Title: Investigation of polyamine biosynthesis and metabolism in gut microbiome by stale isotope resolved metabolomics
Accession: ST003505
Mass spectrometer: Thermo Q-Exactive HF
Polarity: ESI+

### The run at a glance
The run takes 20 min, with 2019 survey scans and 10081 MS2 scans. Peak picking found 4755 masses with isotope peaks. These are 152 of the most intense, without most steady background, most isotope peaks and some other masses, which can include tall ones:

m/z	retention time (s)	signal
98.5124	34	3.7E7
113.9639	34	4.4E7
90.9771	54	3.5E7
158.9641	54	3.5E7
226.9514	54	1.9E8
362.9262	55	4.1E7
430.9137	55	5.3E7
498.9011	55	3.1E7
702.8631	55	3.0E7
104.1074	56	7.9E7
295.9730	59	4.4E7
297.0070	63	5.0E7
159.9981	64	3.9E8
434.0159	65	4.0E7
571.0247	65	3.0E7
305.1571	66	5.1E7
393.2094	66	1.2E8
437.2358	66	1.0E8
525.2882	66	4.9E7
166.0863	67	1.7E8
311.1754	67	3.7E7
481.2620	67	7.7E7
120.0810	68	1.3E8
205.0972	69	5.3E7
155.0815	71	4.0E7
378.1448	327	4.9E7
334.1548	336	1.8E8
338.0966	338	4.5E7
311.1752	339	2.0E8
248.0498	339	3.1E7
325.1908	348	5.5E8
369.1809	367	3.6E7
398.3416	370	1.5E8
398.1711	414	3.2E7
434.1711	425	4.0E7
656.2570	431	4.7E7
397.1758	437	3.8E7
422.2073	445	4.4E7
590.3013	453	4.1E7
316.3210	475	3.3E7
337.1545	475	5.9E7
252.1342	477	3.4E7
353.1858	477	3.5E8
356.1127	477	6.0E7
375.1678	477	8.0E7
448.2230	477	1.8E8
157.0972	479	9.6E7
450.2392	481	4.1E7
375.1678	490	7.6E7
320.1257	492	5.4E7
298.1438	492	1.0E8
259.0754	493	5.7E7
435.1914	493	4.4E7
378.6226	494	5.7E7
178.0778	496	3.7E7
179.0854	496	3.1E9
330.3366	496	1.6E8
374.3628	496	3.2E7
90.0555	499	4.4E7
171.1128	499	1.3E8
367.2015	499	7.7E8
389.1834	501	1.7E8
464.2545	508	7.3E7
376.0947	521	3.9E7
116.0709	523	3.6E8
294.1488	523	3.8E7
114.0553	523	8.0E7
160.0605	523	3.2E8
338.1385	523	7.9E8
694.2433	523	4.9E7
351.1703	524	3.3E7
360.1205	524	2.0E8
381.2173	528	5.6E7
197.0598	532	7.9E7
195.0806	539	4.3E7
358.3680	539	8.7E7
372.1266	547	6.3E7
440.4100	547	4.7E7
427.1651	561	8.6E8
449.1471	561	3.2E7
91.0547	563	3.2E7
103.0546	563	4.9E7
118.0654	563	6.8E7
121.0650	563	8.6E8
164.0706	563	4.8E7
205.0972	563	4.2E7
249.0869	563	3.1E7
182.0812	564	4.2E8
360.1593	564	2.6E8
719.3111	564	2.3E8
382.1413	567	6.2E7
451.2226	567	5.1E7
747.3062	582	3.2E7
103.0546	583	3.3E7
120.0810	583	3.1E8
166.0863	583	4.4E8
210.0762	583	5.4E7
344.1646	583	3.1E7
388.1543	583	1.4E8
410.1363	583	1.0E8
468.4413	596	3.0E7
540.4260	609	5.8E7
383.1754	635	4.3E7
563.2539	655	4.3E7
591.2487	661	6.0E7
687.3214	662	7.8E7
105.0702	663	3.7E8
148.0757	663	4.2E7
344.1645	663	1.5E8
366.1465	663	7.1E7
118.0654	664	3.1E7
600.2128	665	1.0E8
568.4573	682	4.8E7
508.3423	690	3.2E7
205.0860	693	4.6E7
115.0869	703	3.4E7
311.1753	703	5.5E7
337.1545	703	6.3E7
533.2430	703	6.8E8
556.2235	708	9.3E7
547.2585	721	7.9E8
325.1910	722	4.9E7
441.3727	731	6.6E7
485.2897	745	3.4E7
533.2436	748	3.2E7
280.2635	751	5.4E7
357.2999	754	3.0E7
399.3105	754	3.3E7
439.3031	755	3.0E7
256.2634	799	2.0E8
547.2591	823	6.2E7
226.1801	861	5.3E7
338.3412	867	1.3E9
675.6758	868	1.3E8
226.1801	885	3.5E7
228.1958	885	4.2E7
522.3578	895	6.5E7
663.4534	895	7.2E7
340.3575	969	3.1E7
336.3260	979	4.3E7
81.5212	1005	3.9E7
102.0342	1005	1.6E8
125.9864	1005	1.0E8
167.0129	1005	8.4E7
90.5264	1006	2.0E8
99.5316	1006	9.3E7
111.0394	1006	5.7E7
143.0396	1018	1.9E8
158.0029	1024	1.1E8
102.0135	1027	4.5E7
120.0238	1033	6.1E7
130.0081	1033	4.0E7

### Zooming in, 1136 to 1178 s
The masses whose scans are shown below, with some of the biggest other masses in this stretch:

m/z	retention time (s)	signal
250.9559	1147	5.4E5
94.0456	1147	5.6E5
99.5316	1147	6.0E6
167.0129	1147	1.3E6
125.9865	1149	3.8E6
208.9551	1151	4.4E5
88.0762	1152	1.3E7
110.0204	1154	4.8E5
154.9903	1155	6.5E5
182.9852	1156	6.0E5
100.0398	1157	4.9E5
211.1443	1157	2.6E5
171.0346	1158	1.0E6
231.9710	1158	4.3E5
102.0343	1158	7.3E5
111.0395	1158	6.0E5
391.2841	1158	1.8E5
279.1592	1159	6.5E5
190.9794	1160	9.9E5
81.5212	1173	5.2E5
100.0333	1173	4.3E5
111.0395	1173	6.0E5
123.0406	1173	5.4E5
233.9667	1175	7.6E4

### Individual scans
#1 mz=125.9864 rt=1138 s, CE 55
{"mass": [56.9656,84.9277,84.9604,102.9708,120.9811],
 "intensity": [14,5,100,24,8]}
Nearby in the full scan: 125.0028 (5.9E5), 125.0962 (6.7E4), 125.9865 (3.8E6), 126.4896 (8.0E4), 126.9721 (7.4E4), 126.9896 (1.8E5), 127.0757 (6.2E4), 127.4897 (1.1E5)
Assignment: Likely calcium adduct ion: CaC3H4NO2+.

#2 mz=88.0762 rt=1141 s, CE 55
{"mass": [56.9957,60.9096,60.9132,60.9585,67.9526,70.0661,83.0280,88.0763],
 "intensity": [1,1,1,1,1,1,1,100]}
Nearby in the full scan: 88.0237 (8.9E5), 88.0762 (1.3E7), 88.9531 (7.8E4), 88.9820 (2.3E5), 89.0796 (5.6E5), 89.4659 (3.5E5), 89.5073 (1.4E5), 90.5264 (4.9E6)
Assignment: Likely formula C4H9NO ([M+H]+, ion C4H10NO+).

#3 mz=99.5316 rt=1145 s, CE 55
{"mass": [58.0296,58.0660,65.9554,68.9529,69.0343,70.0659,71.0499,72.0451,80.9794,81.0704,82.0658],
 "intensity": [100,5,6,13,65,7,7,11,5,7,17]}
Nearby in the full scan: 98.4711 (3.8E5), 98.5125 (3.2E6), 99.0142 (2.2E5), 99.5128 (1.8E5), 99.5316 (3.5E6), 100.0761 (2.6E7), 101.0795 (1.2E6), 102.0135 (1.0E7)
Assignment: Unknown. The spectrum may be mixed.

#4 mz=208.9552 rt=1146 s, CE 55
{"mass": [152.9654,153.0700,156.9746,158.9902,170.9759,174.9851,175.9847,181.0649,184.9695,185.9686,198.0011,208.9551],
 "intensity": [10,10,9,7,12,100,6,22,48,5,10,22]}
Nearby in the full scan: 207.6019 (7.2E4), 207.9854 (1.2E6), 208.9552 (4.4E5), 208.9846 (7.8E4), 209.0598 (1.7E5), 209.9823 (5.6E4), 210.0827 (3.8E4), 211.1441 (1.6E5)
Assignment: Likely inorganic or metal-containing ion.

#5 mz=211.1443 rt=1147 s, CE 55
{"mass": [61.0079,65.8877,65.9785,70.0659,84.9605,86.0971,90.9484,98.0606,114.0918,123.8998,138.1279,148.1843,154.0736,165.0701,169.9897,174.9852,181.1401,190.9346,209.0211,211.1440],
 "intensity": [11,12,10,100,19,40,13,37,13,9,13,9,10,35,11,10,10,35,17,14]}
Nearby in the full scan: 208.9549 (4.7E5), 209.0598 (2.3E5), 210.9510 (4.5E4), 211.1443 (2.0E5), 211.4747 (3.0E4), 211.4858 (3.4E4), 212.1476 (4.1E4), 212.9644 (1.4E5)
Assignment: Ion formula C11H19N2O2+; adduct and structure open.
Annotated peaks: 70.0659 C4H8N+; 86.0971 C5H12N+; 98.0606 C5H8NO+; 114.0918 C6H12NO+; 138.1279 C9H16N+; 211.1440 precursor
Possible structures for C11H18N2O2 [M+H]+ (probability): Cyclo(proline-leucine), CC(C)CC1NC(=O)C2CCCN2C1=O: 39%; something else: 61%

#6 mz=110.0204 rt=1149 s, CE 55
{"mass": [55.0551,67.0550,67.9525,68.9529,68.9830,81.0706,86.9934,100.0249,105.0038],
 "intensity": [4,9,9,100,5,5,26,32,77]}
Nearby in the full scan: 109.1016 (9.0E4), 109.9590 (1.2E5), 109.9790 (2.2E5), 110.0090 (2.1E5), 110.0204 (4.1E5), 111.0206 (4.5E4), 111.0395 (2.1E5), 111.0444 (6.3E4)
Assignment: Not annotated. The spectrum may be mixed.

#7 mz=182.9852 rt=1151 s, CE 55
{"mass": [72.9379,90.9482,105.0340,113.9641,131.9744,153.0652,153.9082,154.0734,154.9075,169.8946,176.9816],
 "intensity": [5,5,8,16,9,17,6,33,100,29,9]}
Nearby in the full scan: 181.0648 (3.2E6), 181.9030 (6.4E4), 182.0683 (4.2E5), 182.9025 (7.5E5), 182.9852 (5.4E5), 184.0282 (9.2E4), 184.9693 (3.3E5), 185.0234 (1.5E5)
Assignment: Likely inorganic or metal-containing ion. The spectrum may be mixed.

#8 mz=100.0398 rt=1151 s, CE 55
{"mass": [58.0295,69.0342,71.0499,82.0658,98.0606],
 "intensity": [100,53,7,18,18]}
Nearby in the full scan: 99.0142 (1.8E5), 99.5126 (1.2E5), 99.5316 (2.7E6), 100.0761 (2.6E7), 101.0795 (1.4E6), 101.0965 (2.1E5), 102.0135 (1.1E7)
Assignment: Tentative composition C4H6NO2+. The spectrum may be mixed.
Annotated peaks: 58.0295 C2H4NO+

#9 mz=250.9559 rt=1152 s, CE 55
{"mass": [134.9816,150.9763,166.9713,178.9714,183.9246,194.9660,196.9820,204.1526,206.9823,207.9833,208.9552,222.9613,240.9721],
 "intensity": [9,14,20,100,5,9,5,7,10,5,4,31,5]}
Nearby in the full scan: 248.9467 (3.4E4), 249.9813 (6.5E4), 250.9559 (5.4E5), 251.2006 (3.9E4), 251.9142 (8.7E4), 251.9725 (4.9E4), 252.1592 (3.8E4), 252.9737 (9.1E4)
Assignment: Likely inorganic or metal-containing ion.

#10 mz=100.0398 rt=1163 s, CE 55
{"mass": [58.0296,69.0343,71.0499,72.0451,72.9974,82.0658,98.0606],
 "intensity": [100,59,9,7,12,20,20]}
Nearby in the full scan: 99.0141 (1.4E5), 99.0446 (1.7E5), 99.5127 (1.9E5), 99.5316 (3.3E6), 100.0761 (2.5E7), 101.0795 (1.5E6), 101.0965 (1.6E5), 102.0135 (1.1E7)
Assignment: Tentative composition C4H6NO2+. The spectrum may be mixed.

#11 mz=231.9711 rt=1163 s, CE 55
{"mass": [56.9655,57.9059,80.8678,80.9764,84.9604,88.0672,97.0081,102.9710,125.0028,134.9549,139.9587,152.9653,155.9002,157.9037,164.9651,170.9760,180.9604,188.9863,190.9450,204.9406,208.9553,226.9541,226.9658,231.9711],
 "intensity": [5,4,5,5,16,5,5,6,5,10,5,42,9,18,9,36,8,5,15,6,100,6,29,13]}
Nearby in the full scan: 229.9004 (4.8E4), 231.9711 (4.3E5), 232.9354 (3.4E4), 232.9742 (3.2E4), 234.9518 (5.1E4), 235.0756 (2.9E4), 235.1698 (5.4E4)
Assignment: Likely inorganic or metal-containing ion.

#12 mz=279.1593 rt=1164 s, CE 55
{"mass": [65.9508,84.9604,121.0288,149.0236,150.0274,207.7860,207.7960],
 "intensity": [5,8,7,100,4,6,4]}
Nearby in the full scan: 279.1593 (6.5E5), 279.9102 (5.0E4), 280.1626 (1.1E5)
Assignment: Likely formula C16H22O4 ([M+H]+, ion C16H23O4+).
Annotated peaks: 121.0288 C7H5O2+; 149.0236 C8H5O3+
Possible structures for C16H22O4 [M+H]+ (probability): Dibutyl phthalate, CCCCOC(=O)c1ccccc1C(=O)OCCCC: 39%; Diisobutyl phthalate, CC(C)COC(=O)c1ccccc1C(=O)OCC(C)C: 9%; Octyl hydrogen phthalate, CCCCCCCCOC(=O)c1ccccc1C(=O)O: 3%; something else: 49%

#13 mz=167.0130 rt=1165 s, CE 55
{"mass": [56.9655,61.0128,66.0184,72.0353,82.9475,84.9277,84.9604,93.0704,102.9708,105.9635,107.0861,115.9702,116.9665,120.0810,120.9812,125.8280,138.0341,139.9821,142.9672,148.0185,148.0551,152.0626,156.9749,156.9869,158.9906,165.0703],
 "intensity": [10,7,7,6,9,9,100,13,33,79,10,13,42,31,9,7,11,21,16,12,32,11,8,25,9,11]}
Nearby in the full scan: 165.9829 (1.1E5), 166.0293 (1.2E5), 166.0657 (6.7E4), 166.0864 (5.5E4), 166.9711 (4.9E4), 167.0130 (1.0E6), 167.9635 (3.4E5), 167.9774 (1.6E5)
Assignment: Likely inorganic or metal-containing ion.

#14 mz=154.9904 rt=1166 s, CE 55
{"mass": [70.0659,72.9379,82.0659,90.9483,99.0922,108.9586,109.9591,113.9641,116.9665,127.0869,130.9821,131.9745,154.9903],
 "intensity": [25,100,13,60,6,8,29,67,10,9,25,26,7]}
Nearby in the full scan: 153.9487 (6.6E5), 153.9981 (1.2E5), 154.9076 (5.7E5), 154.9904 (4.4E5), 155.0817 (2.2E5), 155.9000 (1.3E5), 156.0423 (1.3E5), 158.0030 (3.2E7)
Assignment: Likely inorganic or metal-containing ion. The spectrum may be mixed.

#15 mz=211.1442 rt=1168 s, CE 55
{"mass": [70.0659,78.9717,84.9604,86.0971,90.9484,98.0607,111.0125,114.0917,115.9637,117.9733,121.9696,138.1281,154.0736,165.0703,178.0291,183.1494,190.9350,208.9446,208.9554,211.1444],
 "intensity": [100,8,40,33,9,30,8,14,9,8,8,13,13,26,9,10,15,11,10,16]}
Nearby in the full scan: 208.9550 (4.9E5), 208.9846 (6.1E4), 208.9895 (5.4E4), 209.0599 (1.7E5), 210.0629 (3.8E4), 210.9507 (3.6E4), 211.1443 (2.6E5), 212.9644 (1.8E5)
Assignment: [M+H]+ of C11H18N2O2; a weak lead is Cyclo(proline-leucine), CC(C)CC1NC(=O)C2CCCN2C1=O or something close to it.
Annotated peaks: 70.0659 C4H8N+; 86.0971 C5H12N+; 98.0607 C5H8NO+; 114.0917 C6H12NO+; 138.1281 C9H16N+; 154.0736 C7H10N2O2+•; 183.1494 C10H19N2O+; 211.1444 precursor
Possible structures for C11H18N2O2 [M+H]+ (probability): Cyclo(proline-leucine), CC(C)CC1NC(=O)C2CCCN2C1=O: 39%; something else: 61%

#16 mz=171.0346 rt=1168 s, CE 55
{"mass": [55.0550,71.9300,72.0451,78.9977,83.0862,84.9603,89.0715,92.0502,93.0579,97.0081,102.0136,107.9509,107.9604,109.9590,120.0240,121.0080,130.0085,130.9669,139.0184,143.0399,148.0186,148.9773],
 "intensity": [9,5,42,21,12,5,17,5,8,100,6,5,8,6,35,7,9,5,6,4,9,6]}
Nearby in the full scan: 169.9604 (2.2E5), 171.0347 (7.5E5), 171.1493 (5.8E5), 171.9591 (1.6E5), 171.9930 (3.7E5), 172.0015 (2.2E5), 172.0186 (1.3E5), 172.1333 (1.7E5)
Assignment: Not annotated.

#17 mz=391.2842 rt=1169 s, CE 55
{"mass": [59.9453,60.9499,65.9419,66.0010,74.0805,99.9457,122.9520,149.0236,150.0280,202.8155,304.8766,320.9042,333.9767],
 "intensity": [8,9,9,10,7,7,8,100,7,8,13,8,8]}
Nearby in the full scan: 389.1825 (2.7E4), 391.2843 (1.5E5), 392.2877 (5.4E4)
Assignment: Likely formula C24H38O4 ([M+H]+, ion C24H39O4+). Class: Benzene and substituted derivatives.
Annotated peaks: 149.0236 C8H5O3+
Possible structures for C24H38O4 [M+H]+ (probability): Dioctyl Phthalate, CCCCCCCCOC(=O)c1ccccc1C(=O)OCCCCCCCC: 5%; Diisooctyl phthalate, CC(C)CCCCCOC(=O)c1ccccc1C(=O)OCCCCCC(C)C: 4%; Di-n-2-propylpentylphthalate, CCCC(CCC)COC(=O)c1ccccc1C(=O)OCC(CCC)CCC: 3%; something else: 88%

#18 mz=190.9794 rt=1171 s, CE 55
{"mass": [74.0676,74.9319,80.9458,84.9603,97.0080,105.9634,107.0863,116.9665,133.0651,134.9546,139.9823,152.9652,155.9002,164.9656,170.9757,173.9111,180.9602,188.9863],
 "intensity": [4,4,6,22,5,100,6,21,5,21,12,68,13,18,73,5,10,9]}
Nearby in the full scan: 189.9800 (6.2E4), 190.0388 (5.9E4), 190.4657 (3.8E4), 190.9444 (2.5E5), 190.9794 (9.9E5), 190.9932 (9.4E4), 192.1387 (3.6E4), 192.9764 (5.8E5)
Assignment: Likely inorganic or metal-containing ion.

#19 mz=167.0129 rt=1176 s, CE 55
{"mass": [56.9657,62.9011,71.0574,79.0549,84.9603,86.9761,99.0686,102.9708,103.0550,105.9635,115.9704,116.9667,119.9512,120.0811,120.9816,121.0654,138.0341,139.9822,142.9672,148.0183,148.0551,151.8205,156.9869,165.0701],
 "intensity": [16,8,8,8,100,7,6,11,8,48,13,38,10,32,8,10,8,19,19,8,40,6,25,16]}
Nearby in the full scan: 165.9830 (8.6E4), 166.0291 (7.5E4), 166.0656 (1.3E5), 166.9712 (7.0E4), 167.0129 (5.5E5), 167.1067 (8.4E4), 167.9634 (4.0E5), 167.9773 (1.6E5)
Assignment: Likely inorganic or metal-containing ion.

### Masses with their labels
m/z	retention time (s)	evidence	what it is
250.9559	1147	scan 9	probably an inorganic or metal-containing ion
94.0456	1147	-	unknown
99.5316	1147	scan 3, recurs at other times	unknown (perhaps background, or a peak's tail)
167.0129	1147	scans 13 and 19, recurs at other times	probably an inorganic or metal-containing ion (perhaps background, or a peak's tail)
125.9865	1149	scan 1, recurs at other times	probably a calcium adduct ion (perhaps background, or a peak's tail)
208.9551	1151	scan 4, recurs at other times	probably an inorganic or metal-containing ion (perhaps background, or a peak's tail)
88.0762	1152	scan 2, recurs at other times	probably C4H9NO [M+H]+ (perhaps background, or a peak's tail)
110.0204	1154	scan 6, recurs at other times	unknown (perhaps background, or a peak's tail)
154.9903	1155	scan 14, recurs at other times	probably an inorganic or metal-containing ion (perhaps background, or a peak's tail)
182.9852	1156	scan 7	probably an inorganic or metal-containing ion
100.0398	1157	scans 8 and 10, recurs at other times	tentatively C4H6NO2+ (the spectrum may be mixed) (perhaps background, or a peak's tail)
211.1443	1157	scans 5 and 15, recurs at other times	tentatively Cyclo(proline-leucine) or an isomer, C11H18N2O2 [M+H]+ (perhaps background, or a peak's tail)
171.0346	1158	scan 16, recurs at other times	unknown (perhaps background, or a peak's tail)
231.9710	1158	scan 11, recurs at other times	probably an inorganic or metal-containing ion (perhaps background, or a peak's tail)
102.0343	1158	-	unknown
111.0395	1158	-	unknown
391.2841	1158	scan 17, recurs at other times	probably C24H38O4 [M+H]+ (perhaps background, or a peak's tail)
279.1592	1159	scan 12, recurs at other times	probably C16H22O4 [M+H]+ (perhaps background, or a peak's tail)
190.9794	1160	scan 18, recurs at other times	probably an inorganic or metal-containing ion (perhaps background, or a peak's tail)
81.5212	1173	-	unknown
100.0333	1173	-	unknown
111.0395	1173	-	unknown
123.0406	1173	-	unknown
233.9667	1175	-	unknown